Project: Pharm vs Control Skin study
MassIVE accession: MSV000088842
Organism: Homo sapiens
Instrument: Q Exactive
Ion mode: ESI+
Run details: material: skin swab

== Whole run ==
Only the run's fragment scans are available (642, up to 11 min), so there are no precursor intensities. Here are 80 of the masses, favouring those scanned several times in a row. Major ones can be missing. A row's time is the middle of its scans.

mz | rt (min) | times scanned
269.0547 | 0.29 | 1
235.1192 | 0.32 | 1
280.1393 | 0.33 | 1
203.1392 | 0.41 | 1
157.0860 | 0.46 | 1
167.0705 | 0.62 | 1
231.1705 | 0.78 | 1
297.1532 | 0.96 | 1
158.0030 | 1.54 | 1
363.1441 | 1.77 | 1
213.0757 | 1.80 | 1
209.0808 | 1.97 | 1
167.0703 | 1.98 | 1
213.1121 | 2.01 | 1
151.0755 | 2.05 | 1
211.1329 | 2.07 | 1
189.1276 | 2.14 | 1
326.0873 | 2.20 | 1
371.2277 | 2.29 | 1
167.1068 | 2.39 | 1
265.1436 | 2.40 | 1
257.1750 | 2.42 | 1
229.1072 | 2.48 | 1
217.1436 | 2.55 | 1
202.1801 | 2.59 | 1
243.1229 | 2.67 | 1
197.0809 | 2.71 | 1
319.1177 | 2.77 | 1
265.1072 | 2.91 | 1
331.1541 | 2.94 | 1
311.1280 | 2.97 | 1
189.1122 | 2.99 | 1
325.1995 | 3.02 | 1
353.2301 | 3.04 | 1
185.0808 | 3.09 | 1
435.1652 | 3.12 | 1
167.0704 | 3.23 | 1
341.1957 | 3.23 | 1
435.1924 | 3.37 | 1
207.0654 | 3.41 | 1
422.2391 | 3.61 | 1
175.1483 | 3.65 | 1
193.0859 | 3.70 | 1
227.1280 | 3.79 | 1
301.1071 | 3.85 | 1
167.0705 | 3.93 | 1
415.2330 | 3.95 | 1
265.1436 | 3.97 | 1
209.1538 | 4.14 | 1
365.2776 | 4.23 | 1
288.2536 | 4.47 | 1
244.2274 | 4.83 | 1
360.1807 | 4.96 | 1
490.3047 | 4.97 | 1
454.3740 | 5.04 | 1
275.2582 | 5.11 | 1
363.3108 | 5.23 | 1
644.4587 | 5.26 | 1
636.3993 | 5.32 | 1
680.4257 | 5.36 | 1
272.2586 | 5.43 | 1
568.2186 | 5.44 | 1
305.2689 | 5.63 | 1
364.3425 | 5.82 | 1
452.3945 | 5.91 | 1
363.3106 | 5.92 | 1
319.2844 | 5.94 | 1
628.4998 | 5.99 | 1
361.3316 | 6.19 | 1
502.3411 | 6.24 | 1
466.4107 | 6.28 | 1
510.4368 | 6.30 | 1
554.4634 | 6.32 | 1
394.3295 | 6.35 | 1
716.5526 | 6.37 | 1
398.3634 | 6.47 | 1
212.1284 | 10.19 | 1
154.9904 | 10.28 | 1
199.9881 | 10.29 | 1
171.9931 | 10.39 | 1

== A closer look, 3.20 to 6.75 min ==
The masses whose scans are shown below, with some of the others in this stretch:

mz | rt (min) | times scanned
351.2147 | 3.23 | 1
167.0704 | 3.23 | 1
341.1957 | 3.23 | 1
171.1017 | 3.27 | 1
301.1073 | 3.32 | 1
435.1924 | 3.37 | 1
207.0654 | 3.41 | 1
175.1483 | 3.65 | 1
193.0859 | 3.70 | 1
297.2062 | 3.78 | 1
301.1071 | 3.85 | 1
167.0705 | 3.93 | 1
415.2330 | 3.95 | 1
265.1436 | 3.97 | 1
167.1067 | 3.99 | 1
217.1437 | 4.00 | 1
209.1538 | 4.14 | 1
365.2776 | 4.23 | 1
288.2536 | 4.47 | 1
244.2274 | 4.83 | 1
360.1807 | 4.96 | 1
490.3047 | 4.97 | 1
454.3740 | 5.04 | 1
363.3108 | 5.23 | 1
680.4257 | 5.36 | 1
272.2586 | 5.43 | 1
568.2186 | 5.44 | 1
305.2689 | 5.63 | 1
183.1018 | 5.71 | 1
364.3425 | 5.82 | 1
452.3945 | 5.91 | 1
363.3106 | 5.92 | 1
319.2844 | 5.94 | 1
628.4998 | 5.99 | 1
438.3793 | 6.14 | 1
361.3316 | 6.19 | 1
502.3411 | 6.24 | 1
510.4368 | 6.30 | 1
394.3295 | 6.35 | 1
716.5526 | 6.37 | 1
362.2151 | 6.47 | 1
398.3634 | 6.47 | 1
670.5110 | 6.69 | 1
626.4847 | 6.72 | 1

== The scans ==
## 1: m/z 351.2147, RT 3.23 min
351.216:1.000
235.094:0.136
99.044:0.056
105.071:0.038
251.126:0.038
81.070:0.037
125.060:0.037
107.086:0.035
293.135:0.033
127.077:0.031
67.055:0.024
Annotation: Tentative composition C18H32NaO5+. Another ion of the same compound would help confirm this.
Peaks: 67.055 C5H7+; 81.070 C6H9+; 99.044 C5H7O2+; 105.071 C8H9+; 107.086 C8H11+; 125.060 C7H9O2+; 235.094 C11H16NaO4+; 251.126 C12H20NaO4+; 351.216 precursor

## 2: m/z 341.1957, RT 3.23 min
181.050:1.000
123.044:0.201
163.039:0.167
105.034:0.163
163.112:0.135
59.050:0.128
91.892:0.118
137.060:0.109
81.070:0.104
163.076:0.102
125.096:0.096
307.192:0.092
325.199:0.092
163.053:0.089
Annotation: Ion C18H29O6+, likely [M+H]+ of C18H28O6; structure open. Class: Benzene and substituted derivatives. A better scan would help confirm this.
Peaks: 59.050 C3H7O+; 81.070 C6H9+; 105.034 C7H5O+; 123.044 C7H7O2+; 125.096 C8H13O+; 137.060 C8H9O2+; 163.039 C9H7O3+; 163.076 C10H11O2+; 163.112 C11H15O+; 181.050 C9H9O4+
Ranked candidates for C18H28O6 [M+H]+: COc1cc(C(=O)OCCCCCCCCCO)cc(OC)c1O (in silico): 14%; not listed: 86%

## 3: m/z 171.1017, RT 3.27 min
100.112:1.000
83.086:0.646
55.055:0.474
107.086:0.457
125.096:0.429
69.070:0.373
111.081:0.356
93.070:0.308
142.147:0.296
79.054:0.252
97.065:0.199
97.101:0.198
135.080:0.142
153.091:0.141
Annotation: Ion C9H15O3+, likely [M+H]+ of C9H14O3; structure open.
Peaks: 55.055 C4H7+; 69.070 C5H9+; 79.054 C6H7+; 83.086 C6H11+; 93.070 C7H9+; 97.065 C6H9O+; 97.101 C7H13+; 107.086 C8H11+; 111.081 C7H11O+; 125.096 C8H13O+; 135.080 C9H11O+; 153.091 C9H13O2+

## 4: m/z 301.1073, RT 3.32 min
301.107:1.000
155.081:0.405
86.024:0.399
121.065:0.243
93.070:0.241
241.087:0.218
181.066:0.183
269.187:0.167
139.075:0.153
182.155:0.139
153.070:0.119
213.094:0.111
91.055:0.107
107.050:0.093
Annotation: Ion C17H17O5+, likely [M+H]+ of C17H16O5; structure open. A better scan would help confirm this.
Peaks: 91.055 C7H7+; 93.070 C7H9+; 107.050 C7H7O+; 121.065 C8H9O+; 139.075 C8H11O2+; 153.070 C12H9+; 181.066 C13H9O+; 241.087 C15H13O3+; 301.107 precursor
Ranked candidates for C17H16O5 [M+H]+: COc1cc(C=Cc2cc(C=O)c(O)c(OC)c2)ccc1O: 12%; COc1cc(C=Cc2cc(C=O)cc(OC)c2O)ccc1O (in silico): 5%; not listed: 83%

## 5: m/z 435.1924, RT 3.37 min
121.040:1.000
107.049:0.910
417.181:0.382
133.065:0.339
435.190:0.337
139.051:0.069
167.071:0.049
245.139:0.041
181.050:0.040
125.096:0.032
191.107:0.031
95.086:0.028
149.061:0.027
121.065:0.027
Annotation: Tentative composition C25H27N2O5+.
Peaks: 107.049 C7H7O+; 121.040 C6H5N2O+; 133.065 C9H9O+; 139.051 C6H7N2O2+; 167.071 C9H11O3+; 417.181 C25H25N2O4+; 435.190 precursor

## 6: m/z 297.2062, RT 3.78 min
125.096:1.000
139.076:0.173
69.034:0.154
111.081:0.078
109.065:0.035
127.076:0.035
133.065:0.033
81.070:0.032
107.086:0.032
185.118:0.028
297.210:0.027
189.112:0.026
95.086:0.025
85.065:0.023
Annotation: Tentative composition C17H29O4+.
Peaks: 69.034 C4H5O+; 111.081 C7H11O+; 125.096 C8H13O+; 139.076 C8H11O2+; 297.210 precursor

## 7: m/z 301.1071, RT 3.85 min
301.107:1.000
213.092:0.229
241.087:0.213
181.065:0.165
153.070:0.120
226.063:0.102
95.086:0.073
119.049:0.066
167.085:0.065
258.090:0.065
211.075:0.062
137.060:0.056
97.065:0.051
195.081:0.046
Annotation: [M+H]+ of C17H16O5; a weak lead is COc1cc(C=Cc2cc(C=O)c(O)c(OC)c2)ccc1O or something close to it.
Peaks: 95.086 C7H11+; 97.065 C6H9O+; 119.049 C8H7O+; 137.060 C8H9O2+; 153.070 C12H9+; 167.085 C13H11+; 181.065 C13H9O+; 195.081 C14H11O+; 211.075 C14H11O2+; 213.092 C14H13O2+; 226.063 C14H10O3+•; 241.087 C15H13O3+; 301.107 precursor
Ranked candidates for C17H16O5 [M+H]+: COc1cc(C=Cc2cc(C=O)c(O)c(OC)c2)ccc1O: 39%; COc1cc(C=Cc2cc(C=O)cc(OC)c2O)ccc1O (in silico): 9%; 4-[2-(4-hydroxy-3,5-dimethoxyphenyl)ethenyl]benzoic acid, COc1cc(C=Cc2ccc(C(=O)O)cc2)cc(OC)c1O: 4%; not listed: 48%

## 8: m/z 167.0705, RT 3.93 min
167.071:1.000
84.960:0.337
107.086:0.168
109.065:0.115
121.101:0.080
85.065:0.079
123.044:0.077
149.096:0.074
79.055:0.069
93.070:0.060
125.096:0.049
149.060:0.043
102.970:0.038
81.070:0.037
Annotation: Ion C9H11O3+, likely [M+H]+ of C9H10O3; structure open.
Peaks: 79.055 C6H7+; 81.070 C6H9+; 85.065 C5H9O+; 93.070 C7H9+; 109.065 C7H9O+; 123.044 C7H7O2+; 149.060 C9H9O2+; 167.071 precursor

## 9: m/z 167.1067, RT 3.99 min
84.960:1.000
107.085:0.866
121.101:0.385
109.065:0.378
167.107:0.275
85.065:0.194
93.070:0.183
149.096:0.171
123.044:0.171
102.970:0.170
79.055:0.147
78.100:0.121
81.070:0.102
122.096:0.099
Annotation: Ion formula C10H15O2+; adduct and structure open.
Peaks: 79.055 C6H7+; 81.070 C6H9+; 85.065 C5H9O+; 93.070 C7H9+; 107.085 C8H11+; 109.065 C7H9O+; 121.101 C9H13+; 123.044 C7H7O2+; 149.096 C10H13O+; 167.107 precursor

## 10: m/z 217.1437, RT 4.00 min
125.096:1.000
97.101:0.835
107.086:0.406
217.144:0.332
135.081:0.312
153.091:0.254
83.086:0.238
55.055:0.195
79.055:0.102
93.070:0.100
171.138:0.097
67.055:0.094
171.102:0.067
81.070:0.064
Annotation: [M+H]+ of C11H20O4; a weak lead is azelaic acid monoethyl ester, CCOC(=O)CCCCCCCC(=O)O or something close to it.
Peaks: 55.055 C4H7+; 67.055 C5H7+; 79.055 C6H7+; 81.070 C6H9+; 83.086 C6H11+; 93.070 C7H9+; 97.101 C7H13+; 107.086 C8H11+; 125.096 C8H13O+; 135.081 C9H11O+; 153.091 C9H13O2+; 171.102 C9H15O3+; 171.138 C10H19O2+; 217.144 precursor
Ranked candidates for C11H20O4 [M+H]+: azelaic acid monoethyl ester, CCOC(=O)CCCCCCCC(=O)O: 47%; Undecanedioic acid, O=C(O)CCCCCCCCCC(=O)O: 3%; not listed: 50%

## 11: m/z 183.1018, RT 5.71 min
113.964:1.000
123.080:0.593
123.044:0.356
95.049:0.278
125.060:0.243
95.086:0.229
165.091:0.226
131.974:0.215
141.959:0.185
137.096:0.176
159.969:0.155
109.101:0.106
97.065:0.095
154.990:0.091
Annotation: Ion C10H15O3+, likely [M+H]+ of C10H14O3; structure open.
Peaks: 95.049 C6H7O+; 95.086 C7H11+; 97.065 C6H9O+; 109.101 C8H13+; 123.044 C7H7O2+; 123.080 C8H11O+; 125.060 C7H9O2+; 137.096 C9H13O+; 165.091 C10H13O2+

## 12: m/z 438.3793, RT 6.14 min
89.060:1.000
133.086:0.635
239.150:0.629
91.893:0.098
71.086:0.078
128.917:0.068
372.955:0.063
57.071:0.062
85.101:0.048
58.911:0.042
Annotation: Ion C23H52NO6+, likely [M+NH4]+ of C23H48O6; structure open.
Peaks: 57.071 C4H9+; 71.086 C5H11+; 85.101 C6H13+; 239.150 C10H23O6+
Ranked candidates for C23H48O6 [M+NH4]+: 2-[2-[2-[2-(2-tridecoxyethoxy)ethoxy]ethoxy]ethoxy]ethanol, CCCCCCCCCCCCCOCCOCCOCCOCCOCCO: 13%; CCCCCCCCCCCC(C)OCCOCCOCCOCCOCCO (in silico): 8%; CCCCCCCC(CCCCC)OCCOCCOCCOCCOCCO: 3%; not listed: 76%

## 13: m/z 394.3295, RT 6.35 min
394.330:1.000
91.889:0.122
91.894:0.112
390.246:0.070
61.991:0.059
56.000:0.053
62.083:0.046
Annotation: Ion formula C22H45NNaO3+; adduct and structure open. Another ion of the same compound would help confirm this.

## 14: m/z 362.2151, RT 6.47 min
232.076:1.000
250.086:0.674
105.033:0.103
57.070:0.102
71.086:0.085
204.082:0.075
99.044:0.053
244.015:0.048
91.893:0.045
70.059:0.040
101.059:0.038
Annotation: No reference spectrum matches. No confident formula. Low-mass fragments fit 99.044 C5H7O2+, 71.086 C5H11+.

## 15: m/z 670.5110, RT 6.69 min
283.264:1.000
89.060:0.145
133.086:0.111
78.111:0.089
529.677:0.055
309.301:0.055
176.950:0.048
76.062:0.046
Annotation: [M+NH4]+ of C34H68O11; a weak lead is CCCCCCCCCCCCCCCC(=O)OCCOCCOCCOCCOCCOCCOCCOCCOCCO or something close to it.
Peaks: 89.060 C4H9O2+; 133.086 C6H13O3+; 283.264 C18H35O2+

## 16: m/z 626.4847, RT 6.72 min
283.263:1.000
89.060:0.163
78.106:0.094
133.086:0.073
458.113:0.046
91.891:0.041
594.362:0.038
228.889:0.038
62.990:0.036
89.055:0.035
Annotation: [M+NH4]+ of C32H64O10; probably CCCCCCCCCCCCCCCC(=O)OCCOCCOCCOCCOCCOCCOCCOCCO or a near isomer.
Peaks: 89.060 C4H9O2+; 133.086 C6H13O3+; 283.263 C18H35O2+

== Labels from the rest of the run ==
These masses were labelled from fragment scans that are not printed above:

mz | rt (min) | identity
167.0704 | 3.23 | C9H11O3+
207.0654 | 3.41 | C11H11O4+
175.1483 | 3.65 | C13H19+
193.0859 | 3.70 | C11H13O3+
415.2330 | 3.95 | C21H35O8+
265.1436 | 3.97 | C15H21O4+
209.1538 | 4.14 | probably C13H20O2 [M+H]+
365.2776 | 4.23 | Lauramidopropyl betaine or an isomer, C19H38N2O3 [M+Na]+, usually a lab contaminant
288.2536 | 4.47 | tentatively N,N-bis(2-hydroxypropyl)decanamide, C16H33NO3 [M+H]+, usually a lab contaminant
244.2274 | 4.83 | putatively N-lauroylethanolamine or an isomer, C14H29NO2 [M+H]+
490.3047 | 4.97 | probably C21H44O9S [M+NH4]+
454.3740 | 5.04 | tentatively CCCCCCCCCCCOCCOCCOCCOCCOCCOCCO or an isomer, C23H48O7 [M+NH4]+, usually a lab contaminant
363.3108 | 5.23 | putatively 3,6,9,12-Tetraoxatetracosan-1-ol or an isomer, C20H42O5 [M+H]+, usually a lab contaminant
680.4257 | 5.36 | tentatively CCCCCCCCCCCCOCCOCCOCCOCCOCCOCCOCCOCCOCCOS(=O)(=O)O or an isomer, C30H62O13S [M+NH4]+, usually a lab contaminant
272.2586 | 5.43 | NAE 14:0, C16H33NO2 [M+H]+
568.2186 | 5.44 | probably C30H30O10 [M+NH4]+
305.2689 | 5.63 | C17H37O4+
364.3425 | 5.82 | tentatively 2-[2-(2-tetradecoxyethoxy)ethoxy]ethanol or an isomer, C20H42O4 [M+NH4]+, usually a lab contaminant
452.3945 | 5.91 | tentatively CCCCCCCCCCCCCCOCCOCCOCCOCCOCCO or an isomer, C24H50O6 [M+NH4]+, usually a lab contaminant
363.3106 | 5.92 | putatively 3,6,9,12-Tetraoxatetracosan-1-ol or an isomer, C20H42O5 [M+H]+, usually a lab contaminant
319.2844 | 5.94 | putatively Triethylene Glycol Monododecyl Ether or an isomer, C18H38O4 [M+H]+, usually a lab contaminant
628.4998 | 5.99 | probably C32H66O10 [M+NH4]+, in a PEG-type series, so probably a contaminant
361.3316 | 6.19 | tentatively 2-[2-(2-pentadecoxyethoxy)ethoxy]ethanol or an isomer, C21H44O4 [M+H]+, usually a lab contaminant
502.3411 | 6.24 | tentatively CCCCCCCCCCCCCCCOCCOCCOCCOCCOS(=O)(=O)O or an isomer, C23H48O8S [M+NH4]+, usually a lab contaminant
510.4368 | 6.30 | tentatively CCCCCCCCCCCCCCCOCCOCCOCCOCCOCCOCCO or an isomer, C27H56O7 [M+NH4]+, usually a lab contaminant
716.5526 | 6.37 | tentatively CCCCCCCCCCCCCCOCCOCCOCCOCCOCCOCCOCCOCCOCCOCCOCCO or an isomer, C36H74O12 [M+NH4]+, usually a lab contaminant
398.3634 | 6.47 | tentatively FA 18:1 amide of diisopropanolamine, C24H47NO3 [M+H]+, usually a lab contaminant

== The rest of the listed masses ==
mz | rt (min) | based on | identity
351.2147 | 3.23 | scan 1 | tentatively C18H32NaO5+
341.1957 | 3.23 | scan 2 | probably C18H28O6 [M+H]+
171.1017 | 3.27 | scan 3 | probably C9H14O3 [M+H]+
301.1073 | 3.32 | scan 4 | probably C17H16O5 [M+H]+
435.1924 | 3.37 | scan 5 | tentatively C25H27N2O5+
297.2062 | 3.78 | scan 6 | tentatively C17H29O4+
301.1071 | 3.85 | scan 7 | tentatively COc1cc(C=Cc2cc(C=O)c(O)c(OC)c2)ccc1O or an isomer, C17H16O5 [M+H]+
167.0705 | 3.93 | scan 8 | probably C9H10O3 [M+H]+
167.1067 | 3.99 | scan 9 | C10H15O2+
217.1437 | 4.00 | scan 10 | tentatively azelaic acid monoethyl ester or an isomer, C11H20O4 [M+H]+
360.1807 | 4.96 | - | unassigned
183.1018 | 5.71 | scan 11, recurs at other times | probably C10H14O3 [M+H]+ (perhaps background, or a peak's tail)
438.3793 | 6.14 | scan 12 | probably C23H48O6 [M+NH4]+
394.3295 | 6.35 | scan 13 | probably C22H45NNaO3+
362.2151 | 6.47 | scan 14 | unassigned
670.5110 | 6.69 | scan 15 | tentatively CCCCCCCCCCCCCCCC(=O)OCCOCCOCCOCCOCCOCCOCCOCCOCCO or an isomer, C34H68O11 [M+NH4]+, usually a lab contaminant
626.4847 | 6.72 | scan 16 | likely CCCCCCCCCCCCCCCC(=O)OCCOCCOCCOCCOCCOCCOCCOCCO or an isomer, C32H64O10 [M+NH4]+, usually a lab contaminant